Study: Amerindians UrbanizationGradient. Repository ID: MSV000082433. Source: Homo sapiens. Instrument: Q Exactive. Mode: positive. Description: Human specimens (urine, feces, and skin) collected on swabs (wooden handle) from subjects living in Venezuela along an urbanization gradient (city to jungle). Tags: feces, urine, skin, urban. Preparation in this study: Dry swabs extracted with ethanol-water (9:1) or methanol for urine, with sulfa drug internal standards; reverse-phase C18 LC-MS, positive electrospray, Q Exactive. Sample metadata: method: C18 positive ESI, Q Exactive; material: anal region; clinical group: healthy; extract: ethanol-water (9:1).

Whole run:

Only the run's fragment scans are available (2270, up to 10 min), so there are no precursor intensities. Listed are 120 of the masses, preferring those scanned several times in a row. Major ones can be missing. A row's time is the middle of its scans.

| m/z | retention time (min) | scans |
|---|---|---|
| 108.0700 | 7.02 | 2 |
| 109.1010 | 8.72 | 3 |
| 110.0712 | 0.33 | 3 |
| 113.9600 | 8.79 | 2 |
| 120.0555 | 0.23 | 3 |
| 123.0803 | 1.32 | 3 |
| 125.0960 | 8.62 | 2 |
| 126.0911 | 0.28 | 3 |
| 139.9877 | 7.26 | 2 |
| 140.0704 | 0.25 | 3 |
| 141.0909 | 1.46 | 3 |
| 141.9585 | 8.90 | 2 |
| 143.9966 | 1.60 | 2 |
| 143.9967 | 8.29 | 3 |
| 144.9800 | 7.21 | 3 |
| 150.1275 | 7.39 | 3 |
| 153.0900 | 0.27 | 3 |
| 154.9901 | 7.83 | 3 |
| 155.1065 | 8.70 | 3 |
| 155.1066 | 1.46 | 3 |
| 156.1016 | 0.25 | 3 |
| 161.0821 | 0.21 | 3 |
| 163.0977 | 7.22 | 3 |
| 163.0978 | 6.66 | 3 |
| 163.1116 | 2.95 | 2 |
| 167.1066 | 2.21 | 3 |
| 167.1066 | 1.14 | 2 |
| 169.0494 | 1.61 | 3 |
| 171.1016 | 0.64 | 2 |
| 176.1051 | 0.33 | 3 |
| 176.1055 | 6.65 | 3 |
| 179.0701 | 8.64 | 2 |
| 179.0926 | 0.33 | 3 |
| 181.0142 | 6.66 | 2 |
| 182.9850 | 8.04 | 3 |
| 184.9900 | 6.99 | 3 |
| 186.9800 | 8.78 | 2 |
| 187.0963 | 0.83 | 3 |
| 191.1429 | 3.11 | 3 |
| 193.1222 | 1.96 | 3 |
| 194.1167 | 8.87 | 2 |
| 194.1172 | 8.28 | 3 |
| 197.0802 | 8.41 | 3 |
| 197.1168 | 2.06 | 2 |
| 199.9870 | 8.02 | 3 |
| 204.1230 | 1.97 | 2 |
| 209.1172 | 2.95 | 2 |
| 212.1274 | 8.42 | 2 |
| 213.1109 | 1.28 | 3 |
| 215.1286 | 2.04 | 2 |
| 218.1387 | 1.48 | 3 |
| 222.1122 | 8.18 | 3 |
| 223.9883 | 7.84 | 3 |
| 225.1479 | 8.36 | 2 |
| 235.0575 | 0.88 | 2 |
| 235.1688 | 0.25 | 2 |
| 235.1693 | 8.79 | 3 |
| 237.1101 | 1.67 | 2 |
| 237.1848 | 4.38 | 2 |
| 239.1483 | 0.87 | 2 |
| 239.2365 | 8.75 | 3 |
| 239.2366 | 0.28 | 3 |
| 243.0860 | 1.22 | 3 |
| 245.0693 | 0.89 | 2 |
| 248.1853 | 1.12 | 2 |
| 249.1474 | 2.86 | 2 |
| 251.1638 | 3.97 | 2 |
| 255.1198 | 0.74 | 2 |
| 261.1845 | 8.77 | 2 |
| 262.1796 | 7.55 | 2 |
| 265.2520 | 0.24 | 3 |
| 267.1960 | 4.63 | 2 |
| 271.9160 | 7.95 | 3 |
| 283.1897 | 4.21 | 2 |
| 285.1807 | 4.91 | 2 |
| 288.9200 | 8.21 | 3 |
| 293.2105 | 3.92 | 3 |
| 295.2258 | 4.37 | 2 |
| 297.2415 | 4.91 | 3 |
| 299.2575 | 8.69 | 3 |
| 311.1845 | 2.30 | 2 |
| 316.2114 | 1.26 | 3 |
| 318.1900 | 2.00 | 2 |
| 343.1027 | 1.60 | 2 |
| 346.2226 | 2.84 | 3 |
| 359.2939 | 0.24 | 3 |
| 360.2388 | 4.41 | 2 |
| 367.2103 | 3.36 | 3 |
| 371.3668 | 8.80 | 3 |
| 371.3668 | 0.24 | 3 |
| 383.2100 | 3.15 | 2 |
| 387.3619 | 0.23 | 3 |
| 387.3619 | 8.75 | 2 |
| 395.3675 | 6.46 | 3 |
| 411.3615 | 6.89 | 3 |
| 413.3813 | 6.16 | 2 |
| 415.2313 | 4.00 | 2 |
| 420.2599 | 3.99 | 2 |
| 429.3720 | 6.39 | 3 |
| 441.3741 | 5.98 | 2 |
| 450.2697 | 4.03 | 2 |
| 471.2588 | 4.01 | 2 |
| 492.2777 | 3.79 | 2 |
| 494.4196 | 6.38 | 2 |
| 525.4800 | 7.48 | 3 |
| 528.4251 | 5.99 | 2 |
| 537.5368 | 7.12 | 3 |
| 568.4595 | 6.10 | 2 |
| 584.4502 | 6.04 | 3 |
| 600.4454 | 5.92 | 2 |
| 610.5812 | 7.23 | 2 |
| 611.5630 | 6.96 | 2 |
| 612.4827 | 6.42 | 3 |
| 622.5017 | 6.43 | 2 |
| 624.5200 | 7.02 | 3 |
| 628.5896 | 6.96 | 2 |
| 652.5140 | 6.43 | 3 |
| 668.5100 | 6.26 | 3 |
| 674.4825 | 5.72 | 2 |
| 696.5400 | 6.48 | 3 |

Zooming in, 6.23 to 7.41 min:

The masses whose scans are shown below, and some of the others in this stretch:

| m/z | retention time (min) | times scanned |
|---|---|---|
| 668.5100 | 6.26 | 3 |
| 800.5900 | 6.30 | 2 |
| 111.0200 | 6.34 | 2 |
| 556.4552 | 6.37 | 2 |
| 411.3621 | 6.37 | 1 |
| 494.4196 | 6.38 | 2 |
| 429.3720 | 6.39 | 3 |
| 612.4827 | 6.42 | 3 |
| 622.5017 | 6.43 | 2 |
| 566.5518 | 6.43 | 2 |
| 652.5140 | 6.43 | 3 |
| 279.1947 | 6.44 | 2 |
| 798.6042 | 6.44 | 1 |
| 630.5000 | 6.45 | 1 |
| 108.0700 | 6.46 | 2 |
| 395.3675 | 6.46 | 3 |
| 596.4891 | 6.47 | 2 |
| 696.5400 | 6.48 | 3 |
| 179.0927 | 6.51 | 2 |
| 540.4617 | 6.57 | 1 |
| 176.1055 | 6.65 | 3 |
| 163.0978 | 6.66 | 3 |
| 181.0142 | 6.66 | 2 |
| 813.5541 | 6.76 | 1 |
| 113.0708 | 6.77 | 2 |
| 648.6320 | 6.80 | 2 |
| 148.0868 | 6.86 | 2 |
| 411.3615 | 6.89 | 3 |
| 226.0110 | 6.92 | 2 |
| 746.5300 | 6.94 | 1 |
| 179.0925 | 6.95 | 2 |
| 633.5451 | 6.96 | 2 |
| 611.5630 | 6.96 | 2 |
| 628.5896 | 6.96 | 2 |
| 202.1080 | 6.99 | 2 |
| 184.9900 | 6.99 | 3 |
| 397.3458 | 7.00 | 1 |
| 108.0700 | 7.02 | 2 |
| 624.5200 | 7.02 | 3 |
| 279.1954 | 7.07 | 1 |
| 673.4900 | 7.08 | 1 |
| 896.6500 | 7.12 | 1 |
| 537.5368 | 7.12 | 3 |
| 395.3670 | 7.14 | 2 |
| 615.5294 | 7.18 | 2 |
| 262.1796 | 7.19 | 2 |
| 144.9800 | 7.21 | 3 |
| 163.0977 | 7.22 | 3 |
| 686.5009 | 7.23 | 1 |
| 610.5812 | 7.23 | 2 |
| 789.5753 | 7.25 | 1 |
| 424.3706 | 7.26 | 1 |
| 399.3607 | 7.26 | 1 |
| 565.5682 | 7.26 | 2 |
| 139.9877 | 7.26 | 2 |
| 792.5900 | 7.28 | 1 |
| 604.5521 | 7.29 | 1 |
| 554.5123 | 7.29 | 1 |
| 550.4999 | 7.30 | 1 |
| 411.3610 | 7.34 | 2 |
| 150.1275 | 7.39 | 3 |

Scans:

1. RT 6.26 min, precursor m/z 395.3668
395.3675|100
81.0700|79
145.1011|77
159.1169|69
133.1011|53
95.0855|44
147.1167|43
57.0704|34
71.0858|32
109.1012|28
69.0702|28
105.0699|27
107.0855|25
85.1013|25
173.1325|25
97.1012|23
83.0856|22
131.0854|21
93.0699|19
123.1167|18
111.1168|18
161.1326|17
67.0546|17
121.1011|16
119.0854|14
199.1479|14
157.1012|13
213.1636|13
Ion C29H47+, likely [M+H-2H2O]+ of C29H50O2; structure open. Estimated probability 0.86. Likely class: Steroids and steroid derivatives.
Fragment ions: 57.0704 = C4H9+; 67.0546 = C5H7+; 69.0702 = C5H9+; 71.0858 = C5H11+; 81.0700 = C6H9+; 83.0856 = C6H11+; 85.1013 = C6H13+; 93.0699 = C7H9+; 95.0855 = C7H11+; 97.1012 = C7H13+; 105.0699 = C8H9+; 107.0855 = C8H11+; 109.1012 = C8H13+; 111.1168 = C8H15+; 119.0854 = C9H11+; 123.1167 = C9H15+; 131.0854 = C10H11+; 145.1011 = C11H13+; 147.1167 = C11H15+; 157.1012 = C12H13+; 159.1169 = C12H15+; 161.1326 = C12H17+; 173.1325 = C13H17+; 199.1479 = C15H19+; 213.1636 = C16H21+; 395.3675 = C29H47+ (precursor)

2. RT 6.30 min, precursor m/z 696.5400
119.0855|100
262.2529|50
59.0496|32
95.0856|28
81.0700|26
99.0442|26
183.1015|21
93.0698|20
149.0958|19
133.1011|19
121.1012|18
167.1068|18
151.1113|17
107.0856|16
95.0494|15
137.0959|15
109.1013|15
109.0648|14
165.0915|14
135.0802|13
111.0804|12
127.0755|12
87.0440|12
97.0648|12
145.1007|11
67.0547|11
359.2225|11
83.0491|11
Ion formula probably C40H74NO8+. A better scan would help confirm this. Estimated probability 0.73.
Fragment ions: 59.0496 = C3H7O+; 67.0547 = C5H7+; 81.0700 = C6H9+; 83.0491 = C5H7O+; 87.0440 = C4H7O2+; 93.0698 = C7H9+; 95.0494 = C6H7O+; 95.0856 = C7H11+; 97.0648 = C6H9O+; 99.0442 = C5H7O2+; 107.0856 = C8H11+; 109.0648 = C7H9O+; 109.1013 = C8H13+; 111.0804 = C7H11O+; 119.0855 = C9H11+; 127.0755 = C7H11O2+; 137.0959 = C9H13O+; 145.1007 = C11H13+; 149.0958 = C10H13O+; 151.1113 = C10H15O+; 165.0915 = C10H13O2+; 167.1068 = C10H15O2+; 183.1015 = C10H15O3+; 262.2529 = C18H32N+; 359.2225 = C22H31O4+

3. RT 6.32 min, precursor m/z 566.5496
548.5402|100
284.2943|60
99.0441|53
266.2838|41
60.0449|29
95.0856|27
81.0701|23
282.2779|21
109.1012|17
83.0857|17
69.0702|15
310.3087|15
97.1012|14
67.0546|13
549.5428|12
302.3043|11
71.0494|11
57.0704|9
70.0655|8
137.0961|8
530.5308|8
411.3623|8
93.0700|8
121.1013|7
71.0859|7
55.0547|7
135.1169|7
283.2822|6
Ion C36H72NO3+, likely [M+H]+ of C36H71NO3; structure open. Estimated probability 0.97. Likely class: Sphingolipids.
Fragment ions: 55.0547 = C4H7+; 57.0704 = C4H9+; 60.0449 = C2H6NO+; 67.0546 = C5H7+; 69.0702 = C5H9+; 70.0655 = C4H8N+; 71.0494 = C4H7O+; 71.0859 = C5H11+; 81.0701 = C6H9+; 83.0857 = C6H11+; 93.0700 = C7H9+; 95.0856 = C7H11+; 97.1012 = C7H13+; 99.0441 = C5H7O2+; 109.1012 = C8H13+; 135.1169 = C10H15+; 137.0961 = C9H13O+; 266.2838 = C18H36N+; 282.2779 = C18H36NO+; 284.2943 = C18H38NO+; 302.3043 = C18H40NO2+; 530.5308 = C36H68NO+ loss of 2 H2O; 548.5402 = C36H70NO2+ loss of H2O

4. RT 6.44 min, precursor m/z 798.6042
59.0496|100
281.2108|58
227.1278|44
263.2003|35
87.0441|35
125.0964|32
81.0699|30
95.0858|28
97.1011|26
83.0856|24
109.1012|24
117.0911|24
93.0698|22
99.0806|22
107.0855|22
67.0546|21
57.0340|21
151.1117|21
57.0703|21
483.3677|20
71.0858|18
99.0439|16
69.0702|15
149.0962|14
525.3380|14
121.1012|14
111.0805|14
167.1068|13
Fragments with one fitting formula: 149.0962 C10H13O+, 117.0911 C6H13O2+, 111.0805 C7H11O+, 109.1012 C8H13+, 107.0855 C8H11+, 99.0806 C6H11O+, 97.1011 C7H13+, 95.0858 C7H11+, 93.0698 C7H9+, 87.0441 C4H7O2+, 83.0856 C6H11+, 81.0699 C6H9+, 71.0858 C5H11+, 69.0702 C5H9+, 67.0546 C5H7+, 59.0496 C3H7O+, 57.0703 C4H9+, 57.0340 C3H5O+. Formula: undetermined. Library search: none.

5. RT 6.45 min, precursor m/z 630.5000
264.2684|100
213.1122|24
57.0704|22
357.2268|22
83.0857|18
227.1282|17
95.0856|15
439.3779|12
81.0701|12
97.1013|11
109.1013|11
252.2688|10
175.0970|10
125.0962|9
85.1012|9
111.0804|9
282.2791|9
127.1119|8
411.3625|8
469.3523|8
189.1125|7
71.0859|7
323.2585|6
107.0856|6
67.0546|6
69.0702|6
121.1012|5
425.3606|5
Fragments with one fitting formula: 127.1119 C8H15O+, 109.1013 C8H13+, 107.0856 C8H11+, 97.1013 C7H13+, 95.0856 C7H11+, 85.1012 C6H13+, 83.0857 C6H11+, 81.0701 C6H9+, 71.0859 C5H11+, 69.0702 C5H9+, 67.0546 C5H7+, 57.0704 C4H9+. Formula: undetermined. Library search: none.

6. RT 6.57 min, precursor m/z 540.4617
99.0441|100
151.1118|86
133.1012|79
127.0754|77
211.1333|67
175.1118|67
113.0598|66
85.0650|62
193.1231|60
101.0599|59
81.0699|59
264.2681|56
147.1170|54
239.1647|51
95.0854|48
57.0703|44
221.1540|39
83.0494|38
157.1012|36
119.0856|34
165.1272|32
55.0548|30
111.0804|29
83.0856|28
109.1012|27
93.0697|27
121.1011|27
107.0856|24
The ion is best explained as C32H62NO5+.
Fragment ions: 55.0548 = C4H7+; 57.0703 = C4H9+; 81.0699 = C6H9+; 83.0494 = C5H7O+; 83.0856 = C6H11+; 85.0650 = C5H9O+; 93.0697 = C7H9+; 95.0854 = C7H11+; 99.0441 = C5H7O2+; 101.0599 = C5H9O2+; 107.0856 = C8H11+; 109.1012 = C8H13+; 111.0804 = C7H11O+; 113.0598 = C6H9O2+; 119.0856 = C9H11+; 127.0754 = C7H11O2+; 147.1170 = C11H15+; 151.1118 = C10H15O+; 157.1012 = C12H13+; 165.1272 = C11H17O+; 175.1118 = C12H15O+; 193.1231 = C12H17O2+; 211.1333 = C12H19O3+; 221.1540 = C14H21O2+; 239.1647 = C14H23O3+; 264.2681 = C18H34N+

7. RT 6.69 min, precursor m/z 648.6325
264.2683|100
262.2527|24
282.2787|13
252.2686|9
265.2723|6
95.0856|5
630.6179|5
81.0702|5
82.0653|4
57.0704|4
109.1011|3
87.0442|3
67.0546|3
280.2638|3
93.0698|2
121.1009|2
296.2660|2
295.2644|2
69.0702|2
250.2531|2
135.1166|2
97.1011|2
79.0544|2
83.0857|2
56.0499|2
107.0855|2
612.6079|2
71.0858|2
Lipid Cer 42:2;O2 (C42H81NO3, [M+H]+); chains and positions are not fixed. Estimated probability 0.97.
Fragment ions: 81.0702 = C6H9+; 82.0653 = C5H8N+; 95.0856 = C7H11+; 252.2686 = C17H34N+; 262.2527 = C18H32N+; 264.2683 = C18H34N+; 282.2787 = C18H36NO+; 630.6179 = C42H80NO2+ loss of H2O

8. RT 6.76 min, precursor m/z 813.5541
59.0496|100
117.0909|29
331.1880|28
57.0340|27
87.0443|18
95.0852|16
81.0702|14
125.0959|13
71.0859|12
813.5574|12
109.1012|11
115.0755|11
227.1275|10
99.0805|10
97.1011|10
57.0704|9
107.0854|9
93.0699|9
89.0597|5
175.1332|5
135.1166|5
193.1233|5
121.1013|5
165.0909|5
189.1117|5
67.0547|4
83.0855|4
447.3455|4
Fragments with one fitting formula: 135.1166 C10H15+, 115.0755 C6H11O2+, 109.1012 C8H13+, 107.0854 C8H11+, 99.0805 C6H11O+, 97.1011 C7H13+, 95.0852 C7H11+, 93.0699 C7H9+, 89.0597 C4H9O2+, 87.0443 C4H7O2+, 81.0702 C6H9+, 71.0859 C5H11+, 59.0496 C3H7O+, 57.0704 C4H9+, 57.0340 C3H5O+. Formula: undetermined. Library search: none.

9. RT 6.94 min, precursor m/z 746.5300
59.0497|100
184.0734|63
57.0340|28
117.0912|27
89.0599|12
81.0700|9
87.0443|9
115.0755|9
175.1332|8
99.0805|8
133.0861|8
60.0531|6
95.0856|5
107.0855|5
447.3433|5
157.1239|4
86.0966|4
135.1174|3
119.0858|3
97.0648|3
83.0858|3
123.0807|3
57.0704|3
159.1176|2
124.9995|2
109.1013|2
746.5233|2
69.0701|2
Fragments with one fitting formula: 117.0912 C6H13O2+, 115.0755 C6H11O2+, 99.0805 C6H11O+, 95.0856 C7H11+, 89.0599 C4H9O2+, 87.0443 C4H7O2+, 81.0700 C6H9+, 59.0497 C3H7O+, 57.0340 C3H5O+. Formula candidates: C40H77NO9P+, score 0.31. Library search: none.

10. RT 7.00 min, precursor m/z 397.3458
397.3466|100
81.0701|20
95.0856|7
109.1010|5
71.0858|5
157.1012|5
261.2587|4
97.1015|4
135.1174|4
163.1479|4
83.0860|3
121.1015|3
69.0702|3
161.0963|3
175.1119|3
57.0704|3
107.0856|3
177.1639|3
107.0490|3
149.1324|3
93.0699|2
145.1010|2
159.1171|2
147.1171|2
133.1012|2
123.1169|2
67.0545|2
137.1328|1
Ion C28H45O+, likely [M+H]+ of C28H44O; structure open. Estimated probability 0.76. Likely class: Steroids and steroid derivatives.
Chance of each structure for C28H44O [M+H]+: 0.10 campesta-3,5-dien-7-one, CC(C)C(C)CCC(C)C1CCC2C3C(=O)C=C4C=CCCC4(C)C3CCC12C; 0.90 not listed
Fragment ions: 57.0704 = C4H9+; 67.0545 = C5H7+; 69.0702 = C5H9+; 71.0858 = C5H11+; 81.0701 = C6H9+; 83.0860 = C6H11+; 93.0699 = C7H9+; 95.0856 = C7H11+; 97.1015 = C7H13+; 107.0490 = C7H7O+; 107.0856 = C8H11+; 109.1010 = C8H13+; 123.1169 = C9H15+; 135.1174 = C10H15+; 137.1328 = C10H17+; 145.1010 = C11H13+; 147.1171 = C11H15+; 149.1324 = C11H17+; 157.1012 = C12H13+; 159.1171 = C12H15+; 161.0963 = C11H13O+; 163.1479 = C12H19+; 175.1119 = C12H15O+; 177.1639 = C13H21+; 261.2587 = C19H33+; 397.3466 = C28H45O+ (precursor)

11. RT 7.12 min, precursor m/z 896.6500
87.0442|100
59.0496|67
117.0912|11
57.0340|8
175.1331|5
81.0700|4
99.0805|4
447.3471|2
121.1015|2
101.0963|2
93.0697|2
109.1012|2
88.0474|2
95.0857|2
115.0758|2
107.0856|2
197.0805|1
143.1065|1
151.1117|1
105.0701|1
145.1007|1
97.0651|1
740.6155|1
Fragments with one fitting formula: 117.0912 C6H13O2+, 87.0442 C4H7O2+, 59.0496 C3H7O+, 57.0340 C3H5O+. Formula: undetermined. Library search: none.

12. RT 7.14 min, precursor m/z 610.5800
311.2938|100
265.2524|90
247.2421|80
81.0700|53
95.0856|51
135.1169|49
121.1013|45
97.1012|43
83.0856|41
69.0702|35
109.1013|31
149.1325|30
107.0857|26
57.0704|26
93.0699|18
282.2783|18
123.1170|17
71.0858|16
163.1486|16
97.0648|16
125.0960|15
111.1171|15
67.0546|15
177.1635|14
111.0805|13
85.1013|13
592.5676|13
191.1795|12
[M+NH4]+ of C38H72O4; a weak lead is 2-[(Z)-octadec-9-enoyl]oxyethyl octadecanoate, CCCCCCCCC=CCCCCCCCC(=O)OCCOC(=O)CCCCCCCCCCCCCCCCC or something close to it. Estimated probability 0.52. Likely class: Fatty Acyls.
Fragment ions: 57.0704 = C4H9+; 67.0546 = C5H7+; 69.0702 = C5H9+; 71.0858 = C5H11+; 81.0700 = C6H9+; 83.0856 = C6H11+; 85.1013 = C6H13+; 93.0699 = C7H9+; 95.0856 = C7H11+; 97.0648 = C6H9O+; 97.1012 = C7H13+; 107.0857 = C8H11+; 109.1013 = C8H13+; 111.0805 = C7H11O+; 111.1171 = C8H15+; 123.1170 = C9H15+; 135.1169 = C10H15+; 149.1325 = C11H17+; 163.1486 = C12H19+; 177.1635 = C13H21+; 191.1795 = C14H23+; 247.2421 = C18H31+; 265.2524 = C18H33O+; 282.2783 = C18H36NO+; 311.2938 = C20H39O2+; 592.5676 = C38H74NO3+ loss of H2O

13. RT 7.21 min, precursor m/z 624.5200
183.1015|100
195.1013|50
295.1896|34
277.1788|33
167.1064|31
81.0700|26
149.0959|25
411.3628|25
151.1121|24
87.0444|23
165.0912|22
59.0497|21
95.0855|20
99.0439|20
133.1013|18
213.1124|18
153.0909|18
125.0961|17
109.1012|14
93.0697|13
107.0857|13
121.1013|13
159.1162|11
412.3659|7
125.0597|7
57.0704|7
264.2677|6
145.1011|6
Ion formula probably C37H70NO6+. Estimated probability 0.52.
Fragment ions: 57.0704 = C4H9+; 59.0497 = C3H7O+; 81.0700 = C6H9+; 87.0444 = C4H7O2+; 93.0697 = C7H9+; 95.0855 = C7H11+; 99.0439 = C5H7O2+; 107.0857 = C8H11+; 109.1012 = C8H13+; 125.0597 = C7H9O2+; 145.1011 = C11H13+; 149.0959 = C10H13O+; 151.1121 = C10H15O+; 153.0909 = C9H13O2+; 159.1162 = C12H15+; 165.0912 = C10H13O2+; 167.1064 = C10H15O2+; 183.1015 = C10H15O3+; 195.1013 = C11H15O3+; 213.1124 = C11H17O4+; 264.2677 = C18H34N+; 277.1788 = C17H25O3+; 295.1896 = C17H27O4+

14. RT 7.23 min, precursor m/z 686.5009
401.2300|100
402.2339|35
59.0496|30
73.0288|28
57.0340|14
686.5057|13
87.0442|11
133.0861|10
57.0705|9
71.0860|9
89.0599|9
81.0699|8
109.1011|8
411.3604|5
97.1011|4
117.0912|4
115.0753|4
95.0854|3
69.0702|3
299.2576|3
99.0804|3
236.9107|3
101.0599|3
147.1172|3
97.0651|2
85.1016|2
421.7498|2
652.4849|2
Fragments with one fitting formula: 109.1011 C8H13+, 89.0599 C4H9O2+, 87.0442 C4H7O2+, 81.0699 C6H9+, 73.0288 C3H5O2+, 71.0860 C5H11+, 59.0496 C3H7O+, 57.0705 C4H9+, 57.0340 C3H5O+. Formula: undetermined. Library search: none.

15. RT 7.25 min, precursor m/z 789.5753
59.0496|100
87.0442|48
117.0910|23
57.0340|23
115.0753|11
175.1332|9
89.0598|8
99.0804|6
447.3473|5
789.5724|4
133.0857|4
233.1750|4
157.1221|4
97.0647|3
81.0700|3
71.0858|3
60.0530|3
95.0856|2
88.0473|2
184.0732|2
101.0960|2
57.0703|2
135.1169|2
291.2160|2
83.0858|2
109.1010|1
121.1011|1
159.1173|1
Ion formula probably C45H83NaO7P+. This ion alone may not settle the call. Estimated probability 0.55.
Fragment ions: 57.0340 = C3H5O+; 59.0496 = C3H7O+; 87.0442 = C4H7O2+; 99.0804 = C6H11O+; 115.0753 = C6H11O2+; 117.0910 = C6H13O2+; 175.1332 = C9H19O3+; 233.1750 = C12H25O4+; 447.3473 = C28H47O4+; 789.5724 = C45H83NaO7P+ (precursor)

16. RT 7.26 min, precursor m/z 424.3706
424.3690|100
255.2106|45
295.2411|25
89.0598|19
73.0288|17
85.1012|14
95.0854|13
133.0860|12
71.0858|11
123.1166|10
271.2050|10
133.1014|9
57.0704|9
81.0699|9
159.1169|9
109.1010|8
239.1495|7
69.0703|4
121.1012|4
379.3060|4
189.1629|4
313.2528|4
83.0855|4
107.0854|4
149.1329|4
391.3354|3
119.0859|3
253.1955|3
Fragments with one fitting formula: 159.1169 C12H15+, 149.1329 C11H17+, 123.1166 C9H15+, 119.0859 C9H11+, 109.1010 C8H13+, 107.0854 C8H11+, 95.0854 C7H11+, 89.0598 C4H9O2+, 85.1012 C6H13+, 83.0855 C6H11+, 81.0699 C6H9+, 73.0288 C3H5O2+, 71.0858 C5H11+, 69.0703 C5H9+, 57.0704 C4H9+. Formula: undetermined. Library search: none.

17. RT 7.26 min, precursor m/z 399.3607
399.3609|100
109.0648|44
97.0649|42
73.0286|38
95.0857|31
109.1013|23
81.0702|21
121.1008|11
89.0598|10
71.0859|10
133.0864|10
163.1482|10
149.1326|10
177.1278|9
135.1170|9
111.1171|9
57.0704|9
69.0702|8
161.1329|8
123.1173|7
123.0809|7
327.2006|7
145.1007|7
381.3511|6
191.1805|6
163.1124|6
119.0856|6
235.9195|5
Ion C28H47O+, likely [M+H]+ of C28H46O; structure open. Estimated probability 0.88. Likely class: Steroids and steroid derivatives.
Fragment ions: 57.0704 = C4H9+; 69.0702 = C5H9+; 71.0859 = C5H11+; 81.0702 = C6H9+; 95.0857 = C7H11+; 97.0649 = C6H9O+; 109.0648 = C7H9O+; 109.1013 = C8H13+; 111.1171 = C8H15+; 119.0856 = C9H11+; 123.1173 = C9H15+; 135.1170 = C10H15+; 145.1007 = C11H13+; 149.1326 = C11H17+; 161.1329 = C12H17+; 163.1124 = C11H15O+; 163.1482 = C12H19+; 177.1278 = C12H17O+; 191.1805 = C14H23+; 381.3511 = C28H45+ loss of H2O; 399.3609 = C28H47O+ (precursor)

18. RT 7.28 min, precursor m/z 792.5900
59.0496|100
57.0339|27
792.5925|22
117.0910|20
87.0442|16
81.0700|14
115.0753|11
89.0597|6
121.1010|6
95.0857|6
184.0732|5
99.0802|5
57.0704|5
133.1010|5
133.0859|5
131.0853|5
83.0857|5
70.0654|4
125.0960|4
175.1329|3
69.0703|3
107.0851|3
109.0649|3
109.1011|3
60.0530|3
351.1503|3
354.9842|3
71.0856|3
Ion formula probably C46H83NO7P+. A better scan would help confirm this. Estimated probability 0.78.
Fragment ions: 57.0339 = C3H5O+; 57.0704 = C4H9+; 59.0496 = C3H7O+; 81.0700 = C6H9+; 83.0857 = C6H11+; 87.0442 = C4H7O2+; 95.0857 = C7H11+; 99.0802 = C6H11O+; 115.0753 = C6H11O2+; 117.0910 = C6H13O2+; 131.0853 = C10H11+; 184.0732 = C5H15NO4P+; 792.5925 = C46H83NO7P+ (precursor)

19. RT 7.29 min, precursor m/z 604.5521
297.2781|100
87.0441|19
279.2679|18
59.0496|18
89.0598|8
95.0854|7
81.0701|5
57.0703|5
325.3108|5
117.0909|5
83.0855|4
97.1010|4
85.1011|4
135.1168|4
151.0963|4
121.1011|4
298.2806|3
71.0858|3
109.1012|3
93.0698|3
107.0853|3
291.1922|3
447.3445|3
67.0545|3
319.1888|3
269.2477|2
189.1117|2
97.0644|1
Fragments with one fitting formula: 95.0854 C7H11+, 89.0598 C4H9O2+, 87.0441 C4H7O2+, 81.0701 C6H9+, 59.0496 C3H7O+, 57.0703 C4H9+. Formula candidates: C35H74NO6+, score 0.24. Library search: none.

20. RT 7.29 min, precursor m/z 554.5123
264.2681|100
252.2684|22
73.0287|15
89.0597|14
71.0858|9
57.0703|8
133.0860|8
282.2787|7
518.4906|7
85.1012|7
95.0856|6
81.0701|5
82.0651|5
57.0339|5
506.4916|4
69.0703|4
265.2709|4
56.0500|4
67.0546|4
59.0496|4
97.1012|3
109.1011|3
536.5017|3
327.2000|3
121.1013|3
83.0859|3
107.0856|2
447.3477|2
Ion C34H68NO4+, likely [M+H]+ of C34H67NO4; structure open. Estimated probability 0.99. Likely class: Sphingolipids.
Fragment ions: 57.0339 = C3H5O+; 57.0703 = C4H9+; 69.0703 = C5H9+; 71.0858 = C5H11+; 73.0287 = C3H5O2+; 81.0701 = C6H9+; 82.0651 = C5H8N+; 85.1012 = C6H13+; 95.0856 = C7H11+; 252.2684 = C17H34N+; 264.2681 = C18H34N+; 282.2787 = C18H36NO+; 506.4916 = C33H64NO2+ loss of CH4O2; 518.4906 = C34H64NO2+ loss of 2 H2O

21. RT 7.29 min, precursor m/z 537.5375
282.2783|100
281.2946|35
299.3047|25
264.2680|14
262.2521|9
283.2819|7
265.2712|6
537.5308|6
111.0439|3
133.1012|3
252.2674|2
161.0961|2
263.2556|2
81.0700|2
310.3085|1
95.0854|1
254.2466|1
Ion formula probably C34H69N2O2+. Estimated probability 0.63.
Chance of each structure for C34H68N2O2 [M+H]+: 0.26 N-[2-(hexadecanoylamino)ethyl]hexadecanamide, CCCCCCCCCCCCCCCC(=O)NCCNC(=O)CCCCCCCCCCCCCCC; 0.04 N-(2-aminoethyl)-N-hexadecanoylhexadecanamide, CCCCCCCCCCCCCCCC(=O)N(CCN)C(=O)CCCCCCCCCCCCCCC; 0.70 not listed
Fragment ions: 262.2521 = C18H32N+; 264.2680 = C18H34N+; 281.2946 = C18H37N2+; 282.2783 = C18H36NO+; 299.3047 = C18H39N2O+; 537.5308 = C34H69N2O2+ (precursor)

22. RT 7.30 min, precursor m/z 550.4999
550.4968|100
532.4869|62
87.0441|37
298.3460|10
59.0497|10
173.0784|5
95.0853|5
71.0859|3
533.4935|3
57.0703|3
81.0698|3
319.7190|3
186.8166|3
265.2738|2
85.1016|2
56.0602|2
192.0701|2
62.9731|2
Fragments with one fitting formula: 95.0853 C7H11+, 87.0441 C4H7O2+, 71.0859 C5H11+, 59.0497 C3H7O+, 57.0703 C4H9+. Formula: undetermined. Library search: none.

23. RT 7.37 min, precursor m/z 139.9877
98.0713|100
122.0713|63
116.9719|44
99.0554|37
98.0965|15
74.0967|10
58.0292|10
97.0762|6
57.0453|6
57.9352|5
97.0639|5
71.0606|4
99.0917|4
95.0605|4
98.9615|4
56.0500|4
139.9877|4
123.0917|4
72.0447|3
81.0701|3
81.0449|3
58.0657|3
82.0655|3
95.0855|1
Likely inorganic or metal-containing ion. A better scan would help confirm this. Estimated probability 0.78.

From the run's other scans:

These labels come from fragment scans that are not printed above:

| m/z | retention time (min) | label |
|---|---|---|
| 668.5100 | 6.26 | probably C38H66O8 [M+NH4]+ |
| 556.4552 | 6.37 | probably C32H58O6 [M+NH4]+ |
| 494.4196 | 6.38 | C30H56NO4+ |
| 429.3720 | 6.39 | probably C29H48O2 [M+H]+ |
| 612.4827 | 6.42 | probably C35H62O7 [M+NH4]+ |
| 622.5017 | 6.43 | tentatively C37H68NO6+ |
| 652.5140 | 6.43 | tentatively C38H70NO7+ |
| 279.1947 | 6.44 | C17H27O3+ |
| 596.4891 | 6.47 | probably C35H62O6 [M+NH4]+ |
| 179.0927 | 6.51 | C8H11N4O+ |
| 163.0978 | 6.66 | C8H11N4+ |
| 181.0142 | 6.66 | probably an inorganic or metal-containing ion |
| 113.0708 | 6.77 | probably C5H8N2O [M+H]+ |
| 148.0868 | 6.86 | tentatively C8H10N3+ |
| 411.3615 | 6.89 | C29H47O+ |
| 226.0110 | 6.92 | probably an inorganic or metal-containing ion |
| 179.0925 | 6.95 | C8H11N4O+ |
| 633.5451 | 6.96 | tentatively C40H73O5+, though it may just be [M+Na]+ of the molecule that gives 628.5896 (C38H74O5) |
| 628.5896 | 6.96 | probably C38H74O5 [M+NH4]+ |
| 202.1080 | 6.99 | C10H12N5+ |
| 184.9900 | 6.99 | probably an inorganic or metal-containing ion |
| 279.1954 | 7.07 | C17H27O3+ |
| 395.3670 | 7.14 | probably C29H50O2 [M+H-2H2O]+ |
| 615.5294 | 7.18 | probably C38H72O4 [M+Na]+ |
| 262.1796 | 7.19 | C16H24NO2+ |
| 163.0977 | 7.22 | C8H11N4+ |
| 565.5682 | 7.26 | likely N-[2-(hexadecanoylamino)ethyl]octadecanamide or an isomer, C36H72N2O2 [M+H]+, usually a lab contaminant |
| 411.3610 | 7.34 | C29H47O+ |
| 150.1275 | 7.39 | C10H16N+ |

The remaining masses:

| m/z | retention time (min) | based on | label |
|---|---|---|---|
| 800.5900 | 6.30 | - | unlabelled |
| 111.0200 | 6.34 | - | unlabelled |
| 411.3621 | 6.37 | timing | probably [M+H-H2O]+ of the molecule that gives 429.3720 (C29H48O2) |
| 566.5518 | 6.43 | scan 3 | probably C36H71NO3 [M+H]+ |
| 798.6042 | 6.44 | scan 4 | unlabelled |
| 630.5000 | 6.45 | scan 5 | unlabelled |
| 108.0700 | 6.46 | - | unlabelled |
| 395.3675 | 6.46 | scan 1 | probably C29H50O2 [M+H-2H2O]+ |
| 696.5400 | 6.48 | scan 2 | tentatively C40H74NO8+ |
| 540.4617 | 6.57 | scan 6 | C32H62NO5+ |
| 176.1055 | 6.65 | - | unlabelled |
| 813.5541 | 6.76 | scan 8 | unlabelled |
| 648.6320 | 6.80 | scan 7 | Cer 42:2;O2, C42H81NO3 [M+H]+ |
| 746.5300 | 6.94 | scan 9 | unlabelled |
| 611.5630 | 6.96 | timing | probably [M+H]+ of the molecule that gives 628.5896 (C38H74O5) |
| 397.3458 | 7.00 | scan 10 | probably C28H44O [M+H]+ |
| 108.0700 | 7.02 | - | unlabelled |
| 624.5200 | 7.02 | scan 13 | tentatively C37H70NO6+ |
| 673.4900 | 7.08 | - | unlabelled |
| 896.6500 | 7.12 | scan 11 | unlabelled |
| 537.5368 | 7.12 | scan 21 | tentatively C34H69N2O2+ |
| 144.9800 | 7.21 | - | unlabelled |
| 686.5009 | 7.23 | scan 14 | unlabelled |
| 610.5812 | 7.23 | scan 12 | tentatively 2-[(Z)-octadec-9-enoyl]oxyethyl octadecanoate or an isomer, C38H72O4 [M+NH4]+, usually a lab contaminant |
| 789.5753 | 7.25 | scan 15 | tentatively C45H83NaO7P+ |
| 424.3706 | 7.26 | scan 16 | unlabelled |
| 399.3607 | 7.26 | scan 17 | probably C28H46O [M+H]+ |
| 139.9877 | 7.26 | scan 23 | probably an inorganic or metal-containing ion |
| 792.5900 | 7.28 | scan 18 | tentatively C46H83NO7P+ |
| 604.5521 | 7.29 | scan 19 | unlabelled |
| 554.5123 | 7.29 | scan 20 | probably C34H67NO4 [M+H]+ |
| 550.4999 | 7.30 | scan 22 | unlabelled |

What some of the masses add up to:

- At 6.39 min, 2 masses probably come from one molecule, C29H48O2: 429.3720 [M+H]+ and 411.3621 [M+H-H2O]+.
- At 6.96 min, 2 masses probably come from one molecule, C38H74O5: 628.5896 [M+NH4]+ and 611.5630 [M+H]+.